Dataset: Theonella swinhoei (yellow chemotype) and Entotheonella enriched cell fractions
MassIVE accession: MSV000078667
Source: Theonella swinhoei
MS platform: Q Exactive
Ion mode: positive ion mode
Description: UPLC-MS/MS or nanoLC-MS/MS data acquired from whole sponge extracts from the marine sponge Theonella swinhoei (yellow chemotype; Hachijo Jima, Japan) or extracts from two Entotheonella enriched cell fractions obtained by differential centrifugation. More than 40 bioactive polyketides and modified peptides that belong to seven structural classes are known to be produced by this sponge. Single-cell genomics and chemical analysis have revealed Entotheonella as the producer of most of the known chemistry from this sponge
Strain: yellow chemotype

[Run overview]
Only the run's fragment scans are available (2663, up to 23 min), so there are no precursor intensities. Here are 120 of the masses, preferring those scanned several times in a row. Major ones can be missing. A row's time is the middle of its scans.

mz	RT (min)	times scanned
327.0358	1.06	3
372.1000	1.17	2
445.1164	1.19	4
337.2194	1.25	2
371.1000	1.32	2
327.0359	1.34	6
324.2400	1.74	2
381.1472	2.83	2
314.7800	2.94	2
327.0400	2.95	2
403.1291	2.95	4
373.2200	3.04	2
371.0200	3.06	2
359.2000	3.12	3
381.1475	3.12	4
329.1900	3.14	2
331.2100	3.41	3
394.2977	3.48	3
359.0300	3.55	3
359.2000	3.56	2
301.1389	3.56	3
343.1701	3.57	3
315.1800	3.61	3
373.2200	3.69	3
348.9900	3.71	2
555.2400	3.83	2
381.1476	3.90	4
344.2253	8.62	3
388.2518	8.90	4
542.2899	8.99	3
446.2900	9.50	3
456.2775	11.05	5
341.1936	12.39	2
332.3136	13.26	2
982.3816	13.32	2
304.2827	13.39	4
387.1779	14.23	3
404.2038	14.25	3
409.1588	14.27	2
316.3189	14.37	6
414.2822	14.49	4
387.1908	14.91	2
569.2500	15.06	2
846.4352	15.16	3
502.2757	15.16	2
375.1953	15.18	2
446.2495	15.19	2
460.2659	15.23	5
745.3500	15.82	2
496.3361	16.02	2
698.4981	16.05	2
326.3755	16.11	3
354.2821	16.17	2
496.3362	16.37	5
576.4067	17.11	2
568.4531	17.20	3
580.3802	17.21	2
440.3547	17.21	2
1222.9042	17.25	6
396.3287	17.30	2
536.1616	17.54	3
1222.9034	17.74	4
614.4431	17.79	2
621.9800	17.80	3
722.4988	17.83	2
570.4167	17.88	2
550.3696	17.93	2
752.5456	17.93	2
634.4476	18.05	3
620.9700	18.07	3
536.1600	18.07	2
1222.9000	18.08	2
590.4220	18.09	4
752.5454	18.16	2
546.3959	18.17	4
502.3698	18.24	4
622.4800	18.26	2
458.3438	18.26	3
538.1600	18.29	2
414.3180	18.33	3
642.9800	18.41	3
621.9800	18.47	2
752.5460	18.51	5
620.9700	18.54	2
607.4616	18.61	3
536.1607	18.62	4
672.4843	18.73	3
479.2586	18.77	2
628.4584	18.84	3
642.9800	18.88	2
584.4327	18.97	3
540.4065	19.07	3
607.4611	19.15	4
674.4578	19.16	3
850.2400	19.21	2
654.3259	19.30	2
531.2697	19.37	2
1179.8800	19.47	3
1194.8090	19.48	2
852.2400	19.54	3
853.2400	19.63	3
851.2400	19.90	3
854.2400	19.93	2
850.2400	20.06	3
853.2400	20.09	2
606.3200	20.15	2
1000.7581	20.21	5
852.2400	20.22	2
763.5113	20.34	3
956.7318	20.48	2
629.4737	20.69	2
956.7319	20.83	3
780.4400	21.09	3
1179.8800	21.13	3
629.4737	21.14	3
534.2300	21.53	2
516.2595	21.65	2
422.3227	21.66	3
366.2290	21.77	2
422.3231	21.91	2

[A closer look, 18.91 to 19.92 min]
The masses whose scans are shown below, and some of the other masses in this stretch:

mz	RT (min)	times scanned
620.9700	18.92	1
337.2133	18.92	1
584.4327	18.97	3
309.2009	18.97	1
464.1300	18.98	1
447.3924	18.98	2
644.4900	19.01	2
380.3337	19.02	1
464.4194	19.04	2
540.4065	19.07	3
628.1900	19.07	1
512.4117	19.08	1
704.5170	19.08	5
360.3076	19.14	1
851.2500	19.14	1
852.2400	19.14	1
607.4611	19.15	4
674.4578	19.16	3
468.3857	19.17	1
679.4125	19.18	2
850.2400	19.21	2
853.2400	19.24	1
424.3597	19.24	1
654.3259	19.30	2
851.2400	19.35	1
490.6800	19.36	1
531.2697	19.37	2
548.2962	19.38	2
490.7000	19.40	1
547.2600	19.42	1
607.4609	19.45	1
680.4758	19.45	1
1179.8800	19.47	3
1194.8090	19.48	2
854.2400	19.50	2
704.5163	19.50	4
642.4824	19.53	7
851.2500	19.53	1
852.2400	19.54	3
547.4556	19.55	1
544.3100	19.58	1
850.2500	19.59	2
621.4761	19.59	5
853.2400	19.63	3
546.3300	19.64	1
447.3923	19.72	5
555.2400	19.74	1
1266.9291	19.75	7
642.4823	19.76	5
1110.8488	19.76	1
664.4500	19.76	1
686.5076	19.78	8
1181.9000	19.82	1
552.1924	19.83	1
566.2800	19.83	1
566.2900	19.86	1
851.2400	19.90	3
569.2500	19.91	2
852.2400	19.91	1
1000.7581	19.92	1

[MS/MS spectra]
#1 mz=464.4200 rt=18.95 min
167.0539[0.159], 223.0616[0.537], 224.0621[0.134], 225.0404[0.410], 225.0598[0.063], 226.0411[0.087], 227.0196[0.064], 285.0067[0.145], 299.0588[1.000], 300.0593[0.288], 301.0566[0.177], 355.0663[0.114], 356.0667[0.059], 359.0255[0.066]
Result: Best ion formula, uncertain: C26H59NO3P+. Another ion of the same compound would help confirm this. Some main peaks are unassigned, so the spectrum may be mixed.

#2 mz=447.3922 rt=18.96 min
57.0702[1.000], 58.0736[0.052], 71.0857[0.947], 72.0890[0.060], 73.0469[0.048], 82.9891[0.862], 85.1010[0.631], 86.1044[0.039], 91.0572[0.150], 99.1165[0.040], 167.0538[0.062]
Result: Likely formula C26H55O3P ([M+H]+, ion C26H56O3P+).
Annotated peaks:
  57.0702 = C4H9+
  71.0857 = C5H11+
  82.9891 = H4O3P+
  85.1010 = C6H13+
  99.1165 = C7H15+

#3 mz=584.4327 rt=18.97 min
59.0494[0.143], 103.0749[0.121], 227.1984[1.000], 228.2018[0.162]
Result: [M+NH4]+ of C29H58O10; a weak lead is CCCCCCCCCCCC(=O)OCCOCCOCCOCCOCCOCCOCCOCCOC or something close to it. Likely class: Fatty Acyls.
Structure candidates for C29H58O10 [M+NH4]+, most likely first:
  CCCCCCCCCCCC(=O)OCCOCCOCCOCCOCCOCCOCCOCCOC 0.43
  other 0.57
Annotated peaks:
  59.0494 = C3H7O+
  103.0749 = C5H11O2+
  227.1984 = C14H27O2+

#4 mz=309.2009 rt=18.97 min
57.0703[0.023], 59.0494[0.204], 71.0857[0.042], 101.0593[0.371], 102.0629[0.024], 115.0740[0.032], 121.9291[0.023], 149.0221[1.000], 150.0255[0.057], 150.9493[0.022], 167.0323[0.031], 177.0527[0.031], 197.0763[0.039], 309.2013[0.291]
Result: Likely formula C16H30O4 ([M+Na]+, ion C16H30NaO4+).

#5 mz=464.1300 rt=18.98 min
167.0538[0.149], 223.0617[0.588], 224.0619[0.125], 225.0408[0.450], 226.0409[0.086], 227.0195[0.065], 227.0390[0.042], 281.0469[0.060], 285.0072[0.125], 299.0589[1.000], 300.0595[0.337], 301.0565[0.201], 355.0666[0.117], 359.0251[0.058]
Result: Likely siloxane background ion.

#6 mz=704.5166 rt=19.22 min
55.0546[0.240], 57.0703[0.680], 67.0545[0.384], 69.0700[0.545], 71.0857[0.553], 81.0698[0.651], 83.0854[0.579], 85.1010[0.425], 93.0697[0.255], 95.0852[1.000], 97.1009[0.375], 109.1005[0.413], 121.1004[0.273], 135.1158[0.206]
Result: The ion is C38H75NO8P+. Likely class: Glycerophospholipids.
Annotated peaks:
  55.0546 = C4H7+
  57.0703 = C4H9+
  67.0545 = C5H7+
  69.0700 = C5H9+
  71.0857 = C5H11+
  81.0698 = C6H9+
  83.0854 = C6H11+
  85.1010 = C6H13+
  93.0697 = C7H9+
  95.0852 = C7H11+
  97.1009 = C7H13+
  109.1005 = C8H13+
  121.1004 = C9H13+
  135.1158 = C10H15+

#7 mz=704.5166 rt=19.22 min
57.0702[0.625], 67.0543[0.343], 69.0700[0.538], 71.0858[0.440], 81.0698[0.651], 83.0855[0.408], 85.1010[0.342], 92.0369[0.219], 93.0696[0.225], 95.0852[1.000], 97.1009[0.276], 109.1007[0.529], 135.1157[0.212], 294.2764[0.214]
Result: Likely formula C38H74NO8P ([M+H]+, ion C38H75NO8P+). Likely class: Glycerophospholipids.
Annotated peaks:
  57.0702 = C4H9+
  67.0543 = C5H7+
  69.0700 = C5H9+
  71.0858 = C5H11+
  81.0698 = C6H9+
  83.0855 = C6H11+
  85.1010 = C6H13+
  93.0696 = C7H9+
  95.0852 = C7H11+
  97.1009 = C7H13+
  109.1007 = C8H13+
  135.1157 = C10H15+
  294.2764 = C19H36NO+

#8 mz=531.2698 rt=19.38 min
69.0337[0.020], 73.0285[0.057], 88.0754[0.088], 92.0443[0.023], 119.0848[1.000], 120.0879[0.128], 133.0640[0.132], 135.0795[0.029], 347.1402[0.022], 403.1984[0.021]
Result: Low-mass fragments fit 119.0848 C9H11+, 88.0754 C4H10NO+, 73.0285 C3H5O2+.

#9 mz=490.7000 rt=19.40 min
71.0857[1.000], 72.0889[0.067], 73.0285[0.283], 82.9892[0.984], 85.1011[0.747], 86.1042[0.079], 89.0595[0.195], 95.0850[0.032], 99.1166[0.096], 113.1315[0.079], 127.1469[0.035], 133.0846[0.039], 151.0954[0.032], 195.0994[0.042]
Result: Low-mass fragments fit 113.1315 C8H17+, 99.1166 C7H15+, 89.0595 C4H9O2+, 85.1011 C6H13+, 73.0285 C3H5O2+, 71.0857 C5H11+.

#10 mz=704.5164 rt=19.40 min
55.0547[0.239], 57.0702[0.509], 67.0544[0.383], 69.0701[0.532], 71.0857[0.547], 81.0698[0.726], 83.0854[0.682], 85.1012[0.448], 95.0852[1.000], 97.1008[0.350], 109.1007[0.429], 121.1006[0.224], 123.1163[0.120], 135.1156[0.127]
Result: The ion is C38H75NO8P+. Likely class: Glycerophospholipids.
Annotated peaks:
  55.0547 = C4H7+
  57.0702 = C4H9+
  67.0544 = C5H7+
  69.0701 = C5H9+
  71.0857 = C5H11+
  81.0698 = C6H9+
  83.0854 = C6H11+
  85.1012 = C6H13+
  95.0852 = C7H11+
  97.1008 = C7H13+
  109.1007 = C8H13+
  121.1006 = C9H13+
  123.1163 = C9H15+
  135.1156 = C10H15+

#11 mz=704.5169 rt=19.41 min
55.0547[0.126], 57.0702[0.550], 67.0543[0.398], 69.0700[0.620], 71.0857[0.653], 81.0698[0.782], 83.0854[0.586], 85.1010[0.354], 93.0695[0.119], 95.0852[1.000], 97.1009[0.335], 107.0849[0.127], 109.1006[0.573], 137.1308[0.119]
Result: The ion is C38H75NO8P+. Likely class: Glycerophospholipids.
Annotated peaks:
  55.0547 = C4H7+
  57.0702 = C4H9+
  67.0543 = C5H7+
  69.0700 = C5H9+
  71.0857 = C5H11+
  81.0698 = C6H9+
  83.0854 = C6H11+
  85.1010 = C6H13+
  93.0695 = C7H9+
  95.0852 = C7H11+
  97.1009 = C7H13+
  107.0849 = C8H11+
  109.1006 = C8H13+
  137.1308 = C10H17+

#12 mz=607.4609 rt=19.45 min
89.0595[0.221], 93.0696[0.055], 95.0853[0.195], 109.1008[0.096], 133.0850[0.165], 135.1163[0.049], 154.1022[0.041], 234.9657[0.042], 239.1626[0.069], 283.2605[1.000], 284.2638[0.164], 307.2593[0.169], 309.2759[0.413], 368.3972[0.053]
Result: Low-mass fragments fit 133.0850 C6H13O3+, 109.1008 C8H13+, 95.0853 C7H11+, 93.0696 C7H9+, 89.0595 C4H9O2+.

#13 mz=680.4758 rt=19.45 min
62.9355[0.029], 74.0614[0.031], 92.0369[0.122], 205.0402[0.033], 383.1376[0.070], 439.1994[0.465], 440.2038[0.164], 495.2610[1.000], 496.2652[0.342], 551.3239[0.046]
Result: [M+NH4]+ of C42H63O4P; a weak lead is Tris(2,4-di-tert-butylphenyl)phosphate, CC(C)(C)c1ccc(OP(=O)(Oc2ccc(C(C)(C)C)cc2C(C)(C)C)Oc2ccc(C(C)(C)C)cc2C(C)(C)C)c(C(C)(C)C)c1 or something close to it.
Structure candidates for C42H63O4P [M+NH4]+, most likely first:
  Tris(2,4-di-tert-butylphenyl)phosphate, CC(C)(C)c1ccc(OP(=O)(Oc2ccc(C(C)(C)C)cc2C(C)(C)C)Oc2ccc(C(C)(C)C)cc2C(C)(C)C)c(C(C)(C)C)c1 0.47
  tris(3,5-ditert-butylphenyl) phosphate, CC(C)(C)c1cc(OP(=O)(Oc2cc(C(C)(C)C)cc(C(C)(C)C)c2)Oc2cc(C(C)(C)C)cc(C(C)(C)C)c2)cc(C(C)(C)C)c1 0.03
  other 0.50
Annotated peaks:
  383.1376 = C22H24O4P+
  439.1994 = C26H32O4P+
  495.2610 = C30H40O4P+
  551.3239 = C34H48O4P+

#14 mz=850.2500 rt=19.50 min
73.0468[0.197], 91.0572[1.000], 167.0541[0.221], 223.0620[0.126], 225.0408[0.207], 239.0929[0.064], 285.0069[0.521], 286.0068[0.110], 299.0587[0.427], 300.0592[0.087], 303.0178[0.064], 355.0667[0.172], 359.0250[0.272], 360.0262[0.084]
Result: Likely siloxane background ion.

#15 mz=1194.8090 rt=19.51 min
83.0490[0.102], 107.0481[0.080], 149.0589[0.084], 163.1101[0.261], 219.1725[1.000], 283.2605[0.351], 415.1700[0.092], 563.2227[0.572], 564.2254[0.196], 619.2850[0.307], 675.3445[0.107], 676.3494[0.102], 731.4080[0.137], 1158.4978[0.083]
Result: [M+NH4]+ of C73H108O12; a weak lead is Antioxidant 1010, CC(C)(C)c1cc(CCC(=O)OCC(COC(=O)CCc2cc(C(C)(C)C)c(O)c(C(C)(C)C)c2)(COC(=O)CCc2cc(C(C)(C)C)c(O)c(C(C)(C)C)c2)COC(=O)CCc2cc(C(C)(C)C)c(O)c(C(C)(C)C)c2)cc(C(C)(C)C)c1O or something close to it.
Structure candidates for C73H108O12 [M+NH4]+, most likely first:
  Antioxidant 1010, CC(C)(C)c1cc(CCC(=O)OCC(COC(=O)CCc2cc(C(C)(C)C)c(O)c(C(C)(C)C)c2)(COC(=O)CCc2cc(C(C)(C)C)c(O)c(C(C)(C)C)c2)COC(=O)CCc2cc(C(C)(C)C)c(O)c(C(C)(C)C)c2)cc(C(C)(C)C)c1O 0.47
  CC(C)(C)c1cc(CCC(=O)OCC(COC(=O)CCc2cc(C(C)(C)C)c(O)cc2C(C)(C)C)(COC(=O)CCc2cc(C(C)(C)C)c(O)cc2C(C)(C)C)COC(=O)CCc2cc(C(C)(C)C)c(O)cc2C(C)(C)C)c(C(C)(C)C)cc1O 0.03
  other 0.50
Annotated peaks:
  83.0490 = C5H7O+
  107.0481 = C7H7O+
  149.0589 = C9H9O2+
  163.1101 = C11H15O+
  219.1725 = C15H23O+
  283.2605 = C18H35O2+
  731.4080 = C44H59O9+

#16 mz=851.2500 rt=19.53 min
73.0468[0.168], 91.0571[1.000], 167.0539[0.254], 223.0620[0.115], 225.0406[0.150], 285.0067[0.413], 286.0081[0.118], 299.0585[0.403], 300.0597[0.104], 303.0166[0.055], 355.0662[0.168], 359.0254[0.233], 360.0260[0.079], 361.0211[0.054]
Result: Likely siloxane background ion.

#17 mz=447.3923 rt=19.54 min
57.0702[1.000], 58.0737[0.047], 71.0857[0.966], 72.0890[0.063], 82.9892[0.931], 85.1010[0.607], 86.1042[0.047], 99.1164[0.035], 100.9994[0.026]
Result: Likely formula C26H55O3P ([M+H]+, ion C26H56O3P+).
Annotated peaks:
  57.0702 = C4H9+
  71.0857 = C5H11+
  82.9892 = H4O3P+
  85.1010 = C6H13+

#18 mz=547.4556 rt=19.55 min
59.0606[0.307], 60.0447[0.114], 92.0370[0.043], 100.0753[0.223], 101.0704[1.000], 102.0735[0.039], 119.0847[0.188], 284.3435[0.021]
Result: Low-mass fragments fit 119.0847 C9H11+, 101.0704 C4H9N2O+, 100.0753 C5H10NO+, 60.0447 C2H6NO+, 59.0606 C2H7N2+.

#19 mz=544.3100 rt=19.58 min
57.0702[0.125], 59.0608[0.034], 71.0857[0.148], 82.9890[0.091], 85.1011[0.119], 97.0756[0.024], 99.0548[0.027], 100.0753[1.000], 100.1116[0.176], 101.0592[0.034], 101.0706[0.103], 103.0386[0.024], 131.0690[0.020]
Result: Low-mass fragments fit 101.0706 C4H9N2O+, 100.1116 C6H14N+, 100.0753 C5H10NO+, 85.1011 C6H13+, 71.0857 C5H11+, 57.0702 C4H9+.

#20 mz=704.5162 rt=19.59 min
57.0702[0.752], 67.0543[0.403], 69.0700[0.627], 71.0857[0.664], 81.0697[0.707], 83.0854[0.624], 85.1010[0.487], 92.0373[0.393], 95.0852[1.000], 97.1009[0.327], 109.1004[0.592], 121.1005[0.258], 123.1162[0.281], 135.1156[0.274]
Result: The ion is C38H75NO8P+. Likely class: Glycerophospholipids.
Annotated peaks:
  57.0702 = C4H9+
  67.0543 = C5H7+
  69.0700 = C5H9+
  71.0857 = C5H11+
  81.0697 = C6H9+
  83.0854 = C6H11+
  85.1010 = C6H13+
  95.0852 = C7H11+
  97.1009 = C7H13+
  109.1004 = C8H13+
  121.1005 = C9H13+
  123.1162 = C9H15+
  135.1156 = C10H15+

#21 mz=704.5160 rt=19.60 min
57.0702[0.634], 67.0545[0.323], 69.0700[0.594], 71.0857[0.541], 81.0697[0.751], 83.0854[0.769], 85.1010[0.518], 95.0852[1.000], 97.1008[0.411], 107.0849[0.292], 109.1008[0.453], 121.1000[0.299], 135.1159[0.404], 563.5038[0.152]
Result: The ion is C38H75NO8P+. Likely class: Glycerophospholipids.
Annotated peaks:
  57.0702 = C4H9+
  67.0545 = C5H7+
  69.0700 = C5H9+
  71.0857 = C5H11+
  81.0697 = C6H9+
  83.0854 = C6H11+
  85.1010 = C6H13+
  95.0852 = C7H11+
  97.1008 = C7H13+
  107.0849 = C8H11+
  109.1008 = C8H13+
  121.1000 = C9H13+
  135.1159 = C10H15+

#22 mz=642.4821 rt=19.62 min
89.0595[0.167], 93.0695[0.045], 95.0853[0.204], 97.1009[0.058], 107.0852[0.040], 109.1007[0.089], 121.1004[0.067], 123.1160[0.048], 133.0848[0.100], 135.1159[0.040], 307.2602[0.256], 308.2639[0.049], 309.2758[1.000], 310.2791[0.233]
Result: Ranked ion formulas (unconfirmed): C43H64NO3+, score 0.18. Low-mass fragments fit 133.0848 C6H13O3+, 121.1004 C9H13+, 109.1007 C8H13+, 97.1009 C7H13+, 95.0853 C7H11+, 89.0595 C4H9O2+.

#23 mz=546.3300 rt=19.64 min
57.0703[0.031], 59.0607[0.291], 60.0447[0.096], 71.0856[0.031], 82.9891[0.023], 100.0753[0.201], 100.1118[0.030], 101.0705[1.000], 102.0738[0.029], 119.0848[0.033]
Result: Low-mass fragments fit 101.0705 C4H9N2O+, 100.0753 C5H10NO+, 60.0447 C2H6NO+, 59.0607 C2H7N2+.

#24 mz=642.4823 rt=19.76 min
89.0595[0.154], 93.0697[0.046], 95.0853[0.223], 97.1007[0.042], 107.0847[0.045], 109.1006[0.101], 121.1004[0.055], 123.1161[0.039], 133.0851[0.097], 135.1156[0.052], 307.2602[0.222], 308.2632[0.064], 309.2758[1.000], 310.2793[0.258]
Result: Ranked ion formulas (unconfirmed): C43H64NO3+, score 0.29. Low-mass fragments fit 135.1156 C10H15+, 133.0851 C6H13O3+, 121.1004 C9H13+, 109.1006 C8H13+, 95.0853 C7H11+, 89.0595 C4H9O2+.

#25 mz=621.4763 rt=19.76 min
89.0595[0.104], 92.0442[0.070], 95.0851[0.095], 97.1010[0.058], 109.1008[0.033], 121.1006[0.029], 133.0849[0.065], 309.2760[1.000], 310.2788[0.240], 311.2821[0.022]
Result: Low-mass fragments fit 133.0849 C6H13O3+, 97.1010 C7H13+, 95.0851 C7H11+, 89.0595 C4H9O2+.

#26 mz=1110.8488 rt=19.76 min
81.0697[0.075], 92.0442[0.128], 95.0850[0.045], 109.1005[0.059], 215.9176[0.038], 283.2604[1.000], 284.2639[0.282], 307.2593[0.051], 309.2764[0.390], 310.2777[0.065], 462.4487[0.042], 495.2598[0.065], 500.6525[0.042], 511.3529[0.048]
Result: [2M+NH4]+ of C30H58O8; a weak lead is CCCCCCCCCCCC(=O)OCCOCCOCCOCCOCCOC(=O)CCCCCCC or something close to it. Another ion of the same compound would help confirm this.
Annotated peaks:
  81.0697 = C6H9+
  95.0850 = C7H11+
  109.1005 = C8H13+
  283.2604 = C18H35O2+
  309.2764 = C20H37O2+
  511.3529 = C36H47O2+

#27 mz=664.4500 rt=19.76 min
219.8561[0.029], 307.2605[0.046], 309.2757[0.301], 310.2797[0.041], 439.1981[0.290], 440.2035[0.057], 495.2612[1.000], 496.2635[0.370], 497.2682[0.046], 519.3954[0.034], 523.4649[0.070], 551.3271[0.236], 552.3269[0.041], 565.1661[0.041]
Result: [M+H]+ of C42H63O4P; best candidate, uncertain: Tris(2,4-di-tert-butylphenyl)phosphate, CC(C)(C)c1ccc(OP(=O)(Oc2ccc(C(C)(C)C)cc2C(C)(C)C)Oc2ccc(C(C)(C)C)cc2C(C)(C)C)c(C(C)(C)C)c1. The selected precursor is its M+1 isotope peak.

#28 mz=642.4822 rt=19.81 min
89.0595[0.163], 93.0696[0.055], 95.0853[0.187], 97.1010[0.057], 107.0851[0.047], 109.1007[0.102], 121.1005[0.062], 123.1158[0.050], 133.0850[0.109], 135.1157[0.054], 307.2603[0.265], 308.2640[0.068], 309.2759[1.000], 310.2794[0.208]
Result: Low-mass fragments fit 135.1157 C10H15+, 133.0850 C6H13O3+, 121.1005 C9H13+, 109.1007 C8H13+, 97.1010 C7H13+, 95.0853 C7H11+, 93.0696 C7H9+, 89.0595 C4H9O2+.

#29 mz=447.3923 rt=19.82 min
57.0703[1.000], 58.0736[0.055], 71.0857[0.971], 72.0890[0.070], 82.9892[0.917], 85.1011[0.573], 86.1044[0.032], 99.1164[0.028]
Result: Likely formula C26H55O3P ([M+H]+, ion C26H56O3P+).
Annotated peaks:
  57.0703 = C4H9+
  71.0857 = C5H11+
  82.9892 = H4O3P+
  85.1011 = C6H13+

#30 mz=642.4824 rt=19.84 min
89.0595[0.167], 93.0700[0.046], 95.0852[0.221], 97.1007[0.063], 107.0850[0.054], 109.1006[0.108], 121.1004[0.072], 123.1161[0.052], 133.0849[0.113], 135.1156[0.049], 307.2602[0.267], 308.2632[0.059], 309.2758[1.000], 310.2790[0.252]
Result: Low-mass fragments fit 133.0849 C6H13O3+, 123.1161 C9H15+, 121.1004 C9H13+, 109.1006 C8H13+, 107.0850 C8H11+, 97.1007 C7H13+, 95.0852 C7H11+, 89.0595 C4H9O2+.

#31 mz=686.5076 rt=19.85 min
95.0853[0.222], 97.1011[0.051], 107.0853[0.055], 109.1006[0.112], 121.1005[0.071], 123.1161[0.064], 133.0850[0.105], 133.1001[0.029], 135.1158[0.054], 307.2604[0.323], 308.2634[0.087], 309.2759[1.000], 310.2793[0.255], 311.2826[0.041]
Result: Low-mass fragments fit 135.1158 C10H15+, 133.0850 C6H13O3+, 123.1161 C9H15+, 121.1005 C9H13+, 109.1006 C8H13+, 107.0853 C8H11+, 97.1011 C7H13+, 95.0853 C7H11+.

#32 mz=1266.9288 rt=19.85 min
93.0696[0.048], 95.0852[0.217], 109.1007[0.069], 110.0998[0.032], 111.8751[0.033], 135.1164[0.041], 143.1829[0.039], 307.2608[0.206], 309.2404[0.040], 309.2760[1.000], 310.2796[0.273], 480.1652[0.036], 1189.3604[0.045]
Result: Low-mass fragments fit 109.1007 C8H13+, 95.0852 C7H11+.

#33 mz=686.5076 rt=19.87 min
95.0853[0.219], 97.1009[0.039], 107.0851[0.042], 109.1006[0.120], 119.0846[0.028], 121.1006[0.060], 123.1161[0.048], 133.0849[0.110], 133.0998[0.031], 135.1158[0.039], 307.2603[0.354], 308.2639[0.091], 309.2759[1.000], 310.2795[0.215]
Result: Ranked ion formulas (unconfirmed): C45H68NO4+, score 0.08. Low-mass fragments fit 133.0849 C6H13O3+, 121.1006 C9H13+, 109.1006 C8H13+, 95.0853 C7H11+.

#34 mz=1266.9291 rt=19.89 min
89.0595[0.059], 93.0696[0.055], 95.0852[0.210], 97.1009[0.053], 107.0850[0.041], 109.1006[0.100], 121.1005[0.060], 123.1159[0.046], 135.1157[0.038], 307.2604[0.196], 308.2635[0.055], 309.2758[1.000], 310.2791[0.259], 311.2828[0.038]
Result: Low-mass fragments fit 121.1005 C9H13+, 109.1006 C8H13+, 97.1009 C7H13+, 95.0852 C7H11+, 93.0696 C7H9+, 89.0595 C4H9O2+.

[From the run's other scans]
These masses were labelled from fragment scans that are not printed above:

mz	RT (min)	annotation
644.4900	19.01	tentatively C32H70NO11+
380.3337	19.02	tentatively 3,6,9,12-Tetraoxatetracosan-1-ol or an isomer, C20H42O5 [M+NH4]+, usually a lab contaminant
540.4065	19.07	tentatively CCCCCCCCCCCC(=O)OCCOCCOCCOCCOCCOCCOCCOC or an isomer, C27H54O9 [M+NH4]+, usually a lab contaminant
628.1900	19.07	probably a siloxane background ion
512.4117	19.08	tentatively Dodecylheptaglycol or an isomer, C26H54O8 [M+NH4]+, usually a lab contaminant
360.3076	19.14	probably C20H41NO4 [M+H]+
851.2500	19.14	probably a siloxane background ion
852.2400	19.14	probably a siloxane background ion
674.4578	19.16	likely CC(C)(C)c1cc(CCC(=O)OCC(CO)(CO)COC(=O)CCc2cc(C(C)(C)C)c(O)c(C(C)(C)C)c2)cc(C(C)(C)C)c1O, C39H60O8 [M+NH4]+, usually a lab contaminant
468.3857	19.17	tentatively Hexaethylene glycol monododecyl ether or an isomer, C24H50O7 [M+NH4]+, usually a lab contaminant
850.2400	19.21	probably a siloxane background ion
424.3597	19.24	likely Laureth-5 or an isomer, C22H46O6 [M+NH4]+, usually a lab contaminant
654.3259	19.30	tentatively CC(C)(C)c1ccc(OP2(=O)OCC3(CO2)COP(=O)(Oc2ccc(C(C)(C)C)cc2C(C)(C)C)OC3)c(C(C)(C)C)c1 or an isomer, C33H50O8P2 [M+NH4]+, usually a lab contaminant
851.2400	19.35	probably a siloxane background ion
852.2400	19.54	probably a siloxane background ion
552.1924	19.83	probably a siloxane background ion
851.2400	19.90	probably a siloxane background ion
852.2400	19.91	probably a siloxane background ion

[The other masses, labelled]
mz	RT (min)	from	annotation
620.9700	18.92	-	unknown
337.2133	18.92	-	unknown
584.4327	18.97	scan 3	tentatively CCCCCCCCCCCC(=O)OCCOCCOCCOCCOCCOCCOCCOCCOC or an isomer, C29H58O10 [M+NH4]+, usually a lab contaminant
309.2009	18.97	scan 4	probably C16H30O4 [M+Na]+
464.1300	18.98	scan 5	probably a siloxane background ion
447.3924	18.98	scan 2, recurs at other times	probably C26H55O3P [M+H]+ (perhaps background, or a peak's tail)
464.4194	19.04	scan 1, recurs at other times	tentatively C26H59NO3P+ (the spectrum may be mixed) (perhaps background, or a peak's tail)
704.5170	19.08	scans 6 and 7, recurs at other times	probably C38H74NO8P [M+H]+ (perhaps background, or a peak's tail)
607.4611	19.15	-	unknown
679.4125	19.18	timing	probably [M+Na]+ of the molecule that gives 674.4578 (C39H60O8), usually a lab contaminant
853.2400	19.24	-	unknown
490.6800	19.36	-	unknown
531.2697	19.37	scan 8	unknown
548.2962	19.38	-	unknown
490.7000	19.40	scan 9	unknown
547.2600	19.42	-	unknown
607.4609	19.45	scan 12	unknown
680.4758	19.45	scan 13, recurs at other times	tentatively Tris(2,4-di-tert-butylphenyl)phosphate or an isomer, C42H63O4P [M+NH4]+, usually a lab contaminant (perhaps background, or a peak's tail)
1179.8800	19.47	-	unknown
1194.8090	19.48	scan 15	tentatively Antioxidant 1010 or an isomer, C73H108O12 [M+NH4]+, usually a lab contaminant
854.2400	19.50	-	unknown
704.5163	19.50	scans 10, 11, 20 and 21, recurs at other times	C38H75NO8P+ (perhaps background, or a peak's tail)
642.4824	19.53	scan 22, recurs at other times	unknown (perhaps background, or a peak's tail)
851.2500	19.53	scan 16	probably a siloxane background ion
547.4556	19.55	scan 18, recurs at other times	unknown (perhaps background, or a peak's tail)
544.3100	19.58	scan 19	unknown
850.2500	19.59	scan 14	probably a siloxane background ion
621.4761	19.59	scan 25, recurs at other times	unknown (perhaps background, or a peak's tail)
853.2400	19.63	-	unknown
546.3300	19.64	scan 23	unknown
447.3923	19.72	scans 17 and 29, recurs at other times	probably C26H55O3P [M+H]+ (perhaps background, or a peak's tail)
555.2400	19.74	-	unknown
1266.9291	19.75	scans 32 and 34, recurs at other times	unknown (perhaps background, or a peak's tail)
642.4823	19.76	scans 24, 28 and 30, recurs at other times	unknown (perhaps background, or a peak's tail)
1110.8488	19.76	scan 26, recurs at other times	tentatively CCCCCCCCCCCC(=O)OCCOCCOCCOCCOCCOC(=O)CCCCCCC or an isomer, C30H58O8 [2M+NH4]+, usually a lab contaminant (perhaps background, or a peak's tail)
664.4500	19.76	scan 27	perhaps an isotope peak of C42H64O4P+
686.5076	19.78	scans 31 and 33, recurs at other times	unknown (perhaps background, or a peak's tail)
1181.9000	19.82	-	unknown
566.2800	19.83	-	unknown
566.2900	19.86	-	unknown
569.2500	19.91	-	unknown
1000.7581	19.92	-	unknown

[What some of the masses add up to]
- At 19.16 min, 2 masses probably come from one molecule, likely CC(C)(C)c1cc(CCC(=O)OCC(CO)(CO)COC(=O)CCc2cc(C(C)(C)C)c(O)c(C(C)(C)C)c2)cc(C(C)(C)C)c1O (C39H60O8), usually a lab contaminant: 674.4578 [M+NH4]+ and 679.4125 [M+Na]+.